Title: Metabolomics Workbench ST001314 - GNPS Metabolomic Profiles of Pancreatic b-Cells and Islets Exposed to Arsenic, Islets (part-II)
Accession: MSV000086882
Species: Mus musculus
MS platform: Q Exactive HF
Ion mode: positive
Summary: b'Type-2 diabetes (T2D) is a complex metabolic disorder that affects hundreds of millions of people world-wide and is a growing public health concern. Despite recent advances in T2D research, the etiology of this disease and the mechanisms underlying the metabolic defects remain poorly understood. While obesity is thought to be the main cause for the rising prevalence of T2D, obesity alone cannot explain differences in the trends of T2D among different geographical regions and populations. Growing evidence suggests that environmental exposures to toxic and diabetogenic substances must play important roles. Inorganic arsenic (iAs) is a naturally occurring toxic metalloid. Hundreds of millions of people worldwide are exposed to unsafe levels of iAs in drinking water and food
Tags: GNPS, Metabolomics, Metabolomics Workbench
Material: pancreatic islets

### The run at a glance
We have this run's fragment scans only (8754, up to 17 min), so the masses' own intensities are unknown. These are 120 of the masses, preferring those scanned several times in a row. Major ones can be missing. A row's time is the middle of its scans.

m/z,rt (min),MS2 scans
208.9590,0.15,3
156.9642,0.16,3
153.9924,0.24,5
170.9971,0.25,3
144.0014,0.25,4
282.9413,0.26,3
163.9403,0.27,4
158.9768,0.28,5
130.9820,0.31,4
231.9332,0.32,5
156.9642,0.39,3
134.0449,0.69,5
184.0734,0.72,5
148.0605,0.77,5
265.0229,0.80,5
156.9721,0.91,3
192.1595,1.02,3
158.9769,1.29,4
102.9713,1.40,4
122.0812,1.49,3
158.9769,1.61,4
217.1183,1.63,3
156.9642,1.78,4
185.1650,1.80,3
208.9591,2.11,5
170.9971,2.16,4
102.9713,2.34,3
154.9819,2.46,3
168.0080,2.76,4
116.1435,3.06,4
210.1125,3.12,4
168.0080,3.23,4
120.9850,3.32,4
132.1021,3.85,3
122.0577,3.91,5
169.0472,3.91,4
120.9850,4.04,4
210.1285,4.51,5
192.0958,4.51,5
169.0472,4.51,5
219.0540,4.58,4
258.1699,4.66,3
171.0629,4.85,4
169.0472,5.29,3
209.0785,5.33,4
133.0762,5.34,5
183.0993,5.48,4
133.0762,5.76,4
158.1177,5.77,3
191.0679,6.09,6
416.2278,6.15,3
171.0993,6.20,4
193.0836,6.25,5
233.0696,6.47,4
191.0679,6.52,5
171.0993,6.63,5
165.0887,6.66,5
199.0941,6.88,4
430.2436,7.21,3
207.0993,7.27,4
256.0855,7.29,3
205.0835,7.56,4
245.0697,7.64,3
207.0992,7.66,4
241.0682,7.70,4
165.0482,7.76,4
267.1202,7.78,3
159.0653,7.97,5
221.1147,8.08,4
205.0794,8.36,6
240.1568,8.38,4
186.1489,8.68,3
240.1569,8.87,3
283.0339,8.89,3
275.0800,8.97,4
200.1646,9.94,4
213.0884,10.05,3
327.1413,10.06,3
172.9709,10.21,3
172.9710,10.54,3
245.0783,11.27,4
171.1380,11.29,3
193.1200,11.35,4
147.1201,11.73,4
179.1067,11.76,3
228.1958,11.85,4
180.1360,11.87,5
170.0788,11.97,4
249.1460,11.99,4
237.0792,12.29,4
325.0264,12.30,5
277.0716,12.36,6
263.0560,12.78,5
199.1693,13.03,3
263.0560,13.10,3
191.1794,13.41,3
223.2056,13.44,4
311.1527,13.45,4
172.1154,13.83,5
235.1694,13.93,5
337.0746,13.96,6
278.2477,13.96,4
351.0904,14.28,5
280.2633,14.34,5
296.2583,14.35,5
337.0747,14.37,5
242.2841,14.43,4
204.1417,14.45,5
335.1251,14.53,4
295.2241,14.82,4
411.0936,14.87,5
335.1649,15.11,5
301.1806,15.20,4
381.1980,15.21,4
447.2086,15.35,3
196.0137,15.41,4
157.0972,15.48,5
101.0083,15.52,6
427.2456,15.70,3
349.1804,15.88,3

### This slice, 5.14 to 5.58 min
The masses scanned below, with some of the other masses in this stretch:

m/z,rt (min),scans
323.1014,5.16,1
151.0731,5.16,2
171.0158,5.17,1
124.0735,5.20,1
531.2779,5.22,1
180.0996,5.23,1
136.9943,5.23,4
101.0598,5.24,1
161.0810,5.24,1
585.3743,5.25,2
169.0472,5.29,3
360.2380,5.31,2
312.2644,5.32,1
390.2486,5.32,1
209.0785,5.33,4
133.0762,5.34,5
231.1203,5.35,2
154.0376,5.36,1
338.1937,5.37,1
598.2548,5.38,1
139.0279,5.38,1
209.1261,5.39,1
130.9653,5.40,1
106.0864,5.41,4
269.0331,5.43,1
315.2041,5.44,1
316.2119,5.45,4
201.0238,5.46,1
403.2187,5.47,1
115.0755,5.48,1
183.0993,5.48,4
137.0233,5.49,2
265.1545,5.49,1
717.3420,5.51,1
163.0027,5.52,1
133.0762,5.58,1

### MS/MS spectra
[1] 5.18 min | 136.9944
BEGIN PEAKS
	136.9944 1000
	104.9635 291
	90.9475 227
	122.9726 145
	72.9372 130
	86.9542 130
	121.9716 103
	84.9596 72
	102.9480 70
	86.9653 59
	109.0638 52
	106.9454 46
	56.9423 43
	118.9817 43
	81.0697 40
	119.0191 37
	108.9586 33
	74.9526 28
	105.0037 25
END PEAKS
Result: Reads as inorganic or metal-containing ion.

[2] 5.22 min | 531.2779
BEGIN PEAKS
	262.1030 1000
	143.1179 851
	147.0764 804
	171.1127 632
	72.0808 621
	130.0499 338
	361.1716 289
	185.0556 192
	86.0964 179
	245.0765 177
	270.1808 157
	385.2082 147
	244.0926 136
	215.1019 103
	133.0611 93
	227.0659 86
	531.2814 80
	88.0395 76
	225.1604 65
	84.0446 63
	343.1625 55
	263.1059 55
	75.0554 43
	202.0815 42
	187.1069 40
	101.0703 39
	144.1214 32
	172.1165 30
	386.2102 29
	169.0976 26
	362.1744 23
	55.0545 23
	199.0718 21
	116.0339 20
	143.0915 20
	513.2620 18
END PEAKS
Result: C22H39N6O9+; most likely C22H38N6O9 as [M+H]+. No structure assigned. Likely class: Carboxylic acids and derivatives.
Peak formulas, by exact mass: 531.2814 C22H39N6O9+ precursor; 385.2082 C17H29N4O6+; 361.1716 C14H25N4O7+; 270.1808 C13H24N3O3+; 262.1030 C9H16N3O6+; 245.0765 C9H13N2O6+; 244.0926 C9H14N3O5+; 227.0659 C9H11N2O5+; 225.1604 C12H21N2O2+; 215.1019 C9H15N2O4+; 202.0815 C7H12N3O4+; 187.1069 C8H15N2O3+; 185.0556 C7H9N2O4+; 171.1127 C8H15N2O2+; 147.0764 C5H11N2O3+; 143.1179 C7H15N2O+; 133.0611 C4H9N2O3+; 130.0499 C5H8NO3+; 88.0395 C3H6NO2+; 86.0964 C5H12N+; 84.0446 C4H6NO+; 75.0554 C2H7N2O+; 72.0808 C4H10N+

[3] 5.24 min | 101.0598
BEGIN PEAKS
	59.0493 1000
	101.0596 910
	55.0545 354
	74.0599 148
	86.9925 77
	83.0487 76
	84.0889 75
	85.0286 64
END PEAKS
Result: Composition C5H9O2+; not identified further.
Peak formulas, by exact mass: 101.0596 C5H9O2+ precursor; 85.0286 C4H5O2+ (loss of CH4); 83.0487 C5H7O+ (loss of H2O); 59.0493 C3H7O+ (loss of C2H2O); 55.0545 C4H7+ (loss of CH2O2)

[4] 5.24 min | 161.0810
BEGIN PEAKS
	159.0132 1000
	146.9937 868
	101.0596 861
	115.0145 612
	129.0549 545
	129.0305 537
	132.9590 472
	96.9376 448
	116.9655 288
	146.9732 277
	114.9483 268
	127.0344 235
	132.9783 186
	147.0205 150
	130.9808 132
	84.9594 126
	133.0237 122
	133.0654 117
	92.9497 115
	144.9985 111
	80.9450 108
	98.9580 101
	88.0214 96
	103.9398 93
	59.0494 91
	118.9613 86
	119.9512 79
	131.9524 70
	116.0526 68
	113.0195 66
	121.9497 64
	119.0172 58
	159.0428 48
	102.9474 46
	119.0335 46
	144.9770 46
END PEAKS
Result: C7H13O4+; most likely C7H12O4 as [M+H]+. No structure assigned. Some main peaks are unassigned, so the spectrum may be mixed.

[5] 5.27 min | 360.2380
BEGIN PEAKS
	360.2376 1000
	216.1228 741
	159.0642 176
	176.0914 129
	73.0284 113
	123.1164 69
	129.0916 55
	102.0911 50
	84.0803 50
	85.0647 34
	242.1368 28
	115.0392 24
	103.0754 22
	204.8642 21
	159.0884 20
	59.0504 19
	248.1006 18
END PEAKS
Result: Best ion formula, uncertain: C18H34NO6+.
Peak formulas, by exact mass: 360.2376 C18H34NO6+ precursor; 216.1228 C10H18NO4+; 176.0914 C7H14NO4+; 159.0642 C7H11O4+; 129.0916 C7H13O2+; 123.1164 C9H15+; 102.0911 C5H12NO+; 85.0647 C5H9O+; 84.0803 C5H10N+; 73.0284 C3H5O2+

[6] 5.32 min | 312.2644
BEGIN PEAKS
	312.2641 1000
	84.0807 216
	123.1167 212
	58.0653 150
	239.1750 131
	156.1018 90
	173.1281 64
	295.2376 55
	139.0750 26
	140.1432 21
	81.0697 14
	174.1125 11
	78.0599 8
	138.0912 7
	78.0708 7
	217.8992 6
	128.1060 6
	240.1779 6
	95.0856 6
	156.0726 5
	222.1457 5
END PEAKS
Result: C17H34N3O2+; most likely C17H33N3O2 as [M+H]+. No structure assigned. Likely class: Fatty Acyls.
Possible structures for C17H33N3O2 [M+H]+ (probability): 0.19 CC1(C)CC(NC(=O)CCCCCCC(N)=O)CC(C)(C)N1 (in silico); 0.81 not listed
Peak formulas, by exact mass: 312.2641 C17H34N3O2+ precursor; 295.2376 C17H31N2O2+ (loss of NH3); 239.1750 C13H23N2O2+ (loss of C4H11N); 173.1281 C8H17N2O2+; 156.1018 C8H14NO2+; 140.1432 C9H18N+; 139.0750 C8H11O2+; 123.1167 C9H15+; 84.0807 C5H10N+; 81.0697 C6H9+; 58.0653 C3H8N+

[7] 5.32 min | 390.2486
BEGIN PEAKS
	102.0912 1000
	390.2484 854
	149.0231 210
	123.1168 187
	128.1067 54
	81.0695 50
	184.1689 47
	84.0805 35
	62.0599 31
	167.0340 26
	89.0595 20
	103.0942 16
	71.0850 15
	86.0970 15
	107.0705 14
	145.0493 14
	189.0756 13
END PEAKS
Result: Best ion formula, uncertain: C19H36NO7+.
Peak formulas, by exact mass: 390.2484 C19H36NO7+ precursor; 184.1689 C11H22NO+; 149.0231 C8H5O3+; 128.1067 C7H14NO+; 123.1168 C9H15+; 102.0912 C5H12NO+; 81.0695 C6H9+

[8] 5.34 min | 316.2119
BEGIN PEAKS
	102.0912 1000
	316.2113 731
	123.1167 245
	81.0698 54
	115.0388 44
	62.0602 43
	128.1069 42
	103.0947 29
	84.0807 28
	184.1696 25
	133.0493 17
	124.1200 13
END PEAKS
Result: C16H30NO5+; most likely C16H29NO5 as [M+H]+. No structure assigned. Likely class: Fatty Acyls.
Possible structures for C16H29NO5 [M+H]+ (probability): 0.11 COC(=O)CCC(=O)OCCN1C(C)(C)CC(O)CC1(C)C; 0.03 CC1(C)CC(OC(=O)CCCC(=O)O)CC(C)(C)N1CCO (in silico); 0.03 COC(=O)CCC(=O)OC1CC(C)(C)N(CCO)C(C)(C)C1 (in silico); 0.83 not listed
Peak formulas, by exact mass: 316.2113 C16H30NO5+ precursor; 128.1069 C7H14NO+; 123.1167 C9H15+; 115.0388 C5H7O3+; 102.0912 C5H12NO+; 81.0698 C6H9+; 62.0602 C2H8NO+

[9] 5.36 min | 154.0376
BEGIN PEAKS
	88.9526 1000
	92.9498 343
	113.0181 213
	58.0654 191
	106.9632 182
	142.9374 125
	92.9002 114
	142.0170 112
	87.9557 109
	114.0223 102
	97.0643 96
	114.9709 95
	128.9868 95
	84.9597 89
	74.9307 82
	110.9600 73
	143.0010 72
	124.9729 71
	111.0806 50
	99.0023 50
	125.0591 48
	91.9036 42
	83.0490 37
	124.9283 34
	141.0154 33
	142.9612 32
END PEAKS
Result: No confident formula. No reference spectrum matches.

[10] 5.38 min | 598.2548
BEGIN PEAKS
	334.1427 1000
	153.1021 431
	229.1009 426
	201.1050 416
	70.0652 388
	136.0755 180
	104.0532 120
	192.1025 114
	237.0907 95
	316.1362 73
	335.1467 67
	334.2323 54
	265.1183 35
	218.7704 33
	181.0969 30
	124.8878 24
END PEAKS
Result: Tentatively CSCCC(NC(=O)C1CCCN1C(=O)C(Cc1ccc(O)cc1)NC(=O)C(N)C(C)O)C(=O)NC(CO)C(=O)O or a related isomer (C26H39N5O9S, [M+H]+). Likely class: Polypeptides.
Possible structures for C26H39N5O9S [M+H]+ (probability): 0.27 CSCCC(NC(=O)C1CCCN1C(=O)C(Cc1ccc(O)cc1)NC(=O)C(N)C(C)O)C(=O)NC(CO)C(=O)O; 0.04 CSCCC(NC(=O)C1CCCN1C(=O)C(NC(=O)C(N)Cc1ccc(O)cc1)C(C)O)C(=O)NC(CO)C(=O)O (in silico); 0.69 not listed
Peak formulas, by exact mass: 334.1427 C13H24N3O5S+; 316.1362 C18H22NO2S+; 201.1050 C9H17N2OS+; 192.1025 C11H14NO2+; 153.1021 C8H13N2O+; 136.0755 C8H10NO+; 104.0532 C4H10NS+; 70.0652 C4H8N+

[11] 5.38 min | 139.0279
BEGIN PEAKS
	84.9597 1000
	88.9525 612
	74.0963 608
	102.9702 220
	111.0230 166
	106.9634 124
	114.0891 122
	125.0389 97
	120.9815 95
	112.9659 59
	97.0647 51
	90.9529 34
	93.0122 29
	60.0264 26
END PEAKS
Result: No confident formula. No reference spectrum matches.

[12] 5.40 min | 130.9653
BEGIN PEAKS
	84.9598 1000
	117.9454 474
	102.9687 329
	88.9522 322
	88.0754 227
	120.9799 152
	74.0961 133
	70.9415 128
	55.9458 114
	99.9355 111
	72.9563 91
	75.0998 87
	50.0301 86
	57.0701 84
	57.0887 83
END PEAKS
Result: Reads as inorganic or metal-containing ion.

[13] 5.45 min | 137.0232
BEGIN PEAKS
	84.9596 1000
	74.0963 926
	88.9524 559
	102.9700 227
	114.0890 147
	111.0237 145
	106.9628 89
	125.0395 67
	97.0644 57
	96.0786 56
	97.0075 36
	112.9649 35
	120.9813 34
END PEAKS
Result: No confident formula. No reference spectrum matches.

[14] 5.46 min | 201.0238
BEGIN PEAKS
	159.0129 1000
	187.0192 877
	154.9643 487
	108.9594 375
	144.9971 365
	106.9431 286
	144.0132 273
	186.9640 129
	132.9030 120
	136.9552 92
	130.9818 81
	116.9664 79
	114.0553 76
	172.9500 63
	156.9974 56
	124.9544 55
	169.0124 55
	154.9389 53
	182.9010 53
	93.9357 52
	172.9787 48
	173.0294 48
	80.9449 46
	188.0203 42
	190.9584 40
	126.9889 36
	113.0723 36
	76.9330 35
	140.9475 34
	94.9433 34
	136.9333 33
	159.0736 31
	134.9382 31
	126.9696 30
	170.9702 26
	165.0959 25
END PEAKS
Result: Neutral losses: C2H2O to 159.0129. No confident formula. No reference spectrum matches.

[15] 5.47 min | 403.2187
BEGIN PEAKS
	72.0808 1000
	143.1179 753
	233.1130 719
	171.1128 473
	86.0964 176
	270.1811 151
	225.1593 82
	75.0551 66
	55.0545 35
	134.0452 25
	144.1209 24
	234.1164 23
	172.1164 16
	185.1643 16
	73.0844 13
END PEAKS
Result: C17H31N4O7+; most likely C17H30N4O7 as [M+H]+. No structure assigned.
Possible structures for C17H30N4O7 [M+H]+ (probability): 0.07 CC(C)CC(NC(=O)CN)C(=O)NC(C(=O)NC(CC(=O)O)C(=O)O)C(C)C (in silico); 0.04 CCC(C)C(NC(=O)CN)C(=O)NC(C(=O)NC(CC(=O)O)C(=O)O)C(C)C (in silico); 0.89 not listed
Peak formulas, by exact mass: 270.1811 C13H24N3O3+; 233.1130 C9H17N2O5+; 225.1593 C12H21N2O2+; 171.1128 C8H15N2O2+; 143.1179 C7H15N2O+; 86.0964 C5H12N+; 75.0551 C2H7N2O+; 72.0808 C4H10N+

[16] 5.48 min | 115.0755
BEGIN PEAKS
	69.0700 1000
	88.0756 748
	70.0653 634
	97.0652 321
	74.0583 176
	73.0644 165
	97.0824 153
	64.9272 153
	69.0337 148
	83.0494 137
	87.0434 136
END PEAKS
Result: Neutral losses: H2O to 97.0652, C2H2O to 73.0644, CH2O2 to 69.0700, C2H6O to 69.0337. No confident formula. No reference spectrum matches.

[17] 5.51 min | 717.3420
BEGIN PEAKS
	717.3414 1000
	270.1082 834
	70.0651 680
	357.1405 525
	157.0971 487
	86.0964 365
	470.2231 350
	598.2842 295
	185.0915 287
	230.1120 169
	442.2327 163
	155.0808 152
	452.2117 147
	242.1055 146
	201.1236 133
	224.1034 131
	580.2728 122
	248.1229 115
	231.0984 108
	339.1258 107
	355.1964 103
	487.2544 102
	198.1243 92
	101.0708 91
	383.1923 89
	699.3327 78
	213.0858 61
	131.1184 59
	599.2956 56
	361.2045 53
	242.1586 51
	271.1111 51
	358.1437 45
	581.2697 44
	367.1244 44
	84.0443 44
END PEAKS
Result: C29H49N8O13+; most likely C29H48N8O13 as [M+H]+. No structure assigned.
Peak formulas, by exact mass: 717.3414 C29H49N8O13+ precursor; 580.2728 C25H38N7O9+; 452.2117 C19H34NO11+; 442.2327 C24H32N3O5+; 367.1244 C15H19N4O7+; 361.2045 C10H29N6O8+; 339.1258 C9H19N6O8+; 270.1082 C11H16N3O5+; 242.1055 C14H14N2O2+•; 231.0984 C10H11N6O+; 230.1120 C7H14N6O3+•; 224.1034 C10H14N3O3+; 201.1236 C9H17N2O3+; 198.1243 C9H16N3O2+; 185.0915 C8H13N2O3+; 157.0971 C7H13N2O2+; 155.0808 C7H11N2O2+; 131.1184 C6H15N2O+; 101.0708 C4H9N2O+; 86.0964 C5H12N+; 84.0443 C4H6NO+; 70.0651 C4H8N+

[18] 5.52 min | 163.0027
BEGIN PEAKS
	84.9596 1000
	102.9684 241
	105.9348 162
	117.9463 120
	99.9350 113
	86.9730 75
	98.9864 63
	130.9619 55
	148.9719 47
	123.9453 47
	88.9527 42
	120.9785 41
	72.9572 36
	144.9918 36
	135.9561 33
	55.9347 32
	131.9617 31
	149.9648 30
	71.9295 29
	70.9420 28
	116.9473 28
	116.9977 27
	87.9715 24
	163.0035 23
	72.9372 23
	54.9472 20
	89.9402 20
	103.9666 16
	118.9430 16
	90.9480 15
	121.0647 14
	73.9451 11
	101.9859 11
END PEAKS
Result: Reads as inorganic or metal-containing ion.

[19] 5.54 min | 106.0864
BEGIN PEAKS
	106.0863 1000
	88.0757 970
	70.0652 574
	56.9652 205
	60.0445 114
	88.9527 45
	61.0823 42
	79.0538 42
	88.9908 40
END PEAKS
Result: Diethanolamine, OCCNCCO; C4H11NO2, [M+H]+. No standard was run. Likely class: Organonitrogen compounds.
Possible structures for C4H11NO2 [M+H]+ (probability): 0.90 Diethanolamine, OCCNCCO; 0.10 not listed
Peak formulas, by exact mass: 106.0863 C4H12NO2+ precursor; 88.0757 C4H10NO+ (loss of H2O); 70.0652 C4H8N+ (loss of 2 H2O); 60.0445 C2H6NO+ (loss of C2H6O)

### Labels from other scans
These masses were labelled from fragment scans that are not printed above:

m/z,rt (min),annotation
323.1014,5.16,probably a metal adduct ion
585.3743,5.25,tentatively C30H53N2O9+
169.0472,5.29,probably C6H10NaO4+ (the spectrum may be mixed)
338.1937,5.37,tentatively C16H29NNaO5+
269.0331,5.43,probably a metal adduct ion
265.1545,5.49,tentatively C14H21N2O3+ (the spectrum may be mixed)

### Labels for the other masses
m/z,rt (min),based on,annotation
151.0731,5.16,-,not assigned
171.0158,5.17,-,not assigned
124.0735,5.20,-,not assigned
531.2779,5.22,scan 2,probably C22H38N6O9 [M+H]+
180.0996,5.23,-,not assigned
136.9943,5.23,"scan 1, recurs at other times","probably an inorganic or metal-containing ion (perhaps background, or a peak's tail)"
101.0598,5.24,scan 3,C5H9O2+
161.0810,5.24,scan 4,probably C7H12O4 [M+H]+ (the spectrum may be mixed)
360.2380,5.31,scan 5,tentatively C18H34NO6+
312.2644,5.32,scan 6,probably C17H33N3O2 [M+H]+
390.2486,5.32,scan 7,tentatively C19H36NO7+
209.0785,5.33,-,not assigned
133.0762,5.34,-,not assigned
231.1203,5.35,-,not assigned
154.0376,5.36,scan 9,not assigned
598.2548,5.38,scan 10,"tentatively CSCCC(NC(=O)C1CCCN1C(=O)C(Cc1ccc(O)cc1)NC(=O)C(N)C(C)O)C(=O)NC(CO)C(=O)O or an isomer, C26H39N5O9S [M+H]+"
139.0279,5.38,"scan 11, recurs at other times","not assigned (perhaps background, or a peak's tail)"
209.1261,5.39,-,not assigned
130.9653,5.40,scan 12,probably an inorganic or metal-containing ion
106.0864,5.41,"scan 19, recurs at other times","Diethanolamine, C4H11NO2 [M+H]+, usually a lab contaminant (perhaps background, or a peak's tail)"
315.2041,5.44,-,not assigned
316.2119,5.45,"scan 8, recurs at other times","probably C16H29NO5 [M+H]+ (perhaps background, or a peak's tail)"
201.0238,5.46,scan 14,not assigned
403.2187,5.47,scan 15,probably C17H30N4O7 [M+H]+
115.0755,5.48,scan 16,not assigned
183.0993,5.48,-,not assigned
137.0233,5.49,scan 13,not assigned
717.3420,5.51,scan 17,probably C29H48N8O13 [M+H]+
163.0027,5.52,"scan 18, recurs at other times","probably an inorganic or metal-containing ion (perhaps background, or a peak's tail)"
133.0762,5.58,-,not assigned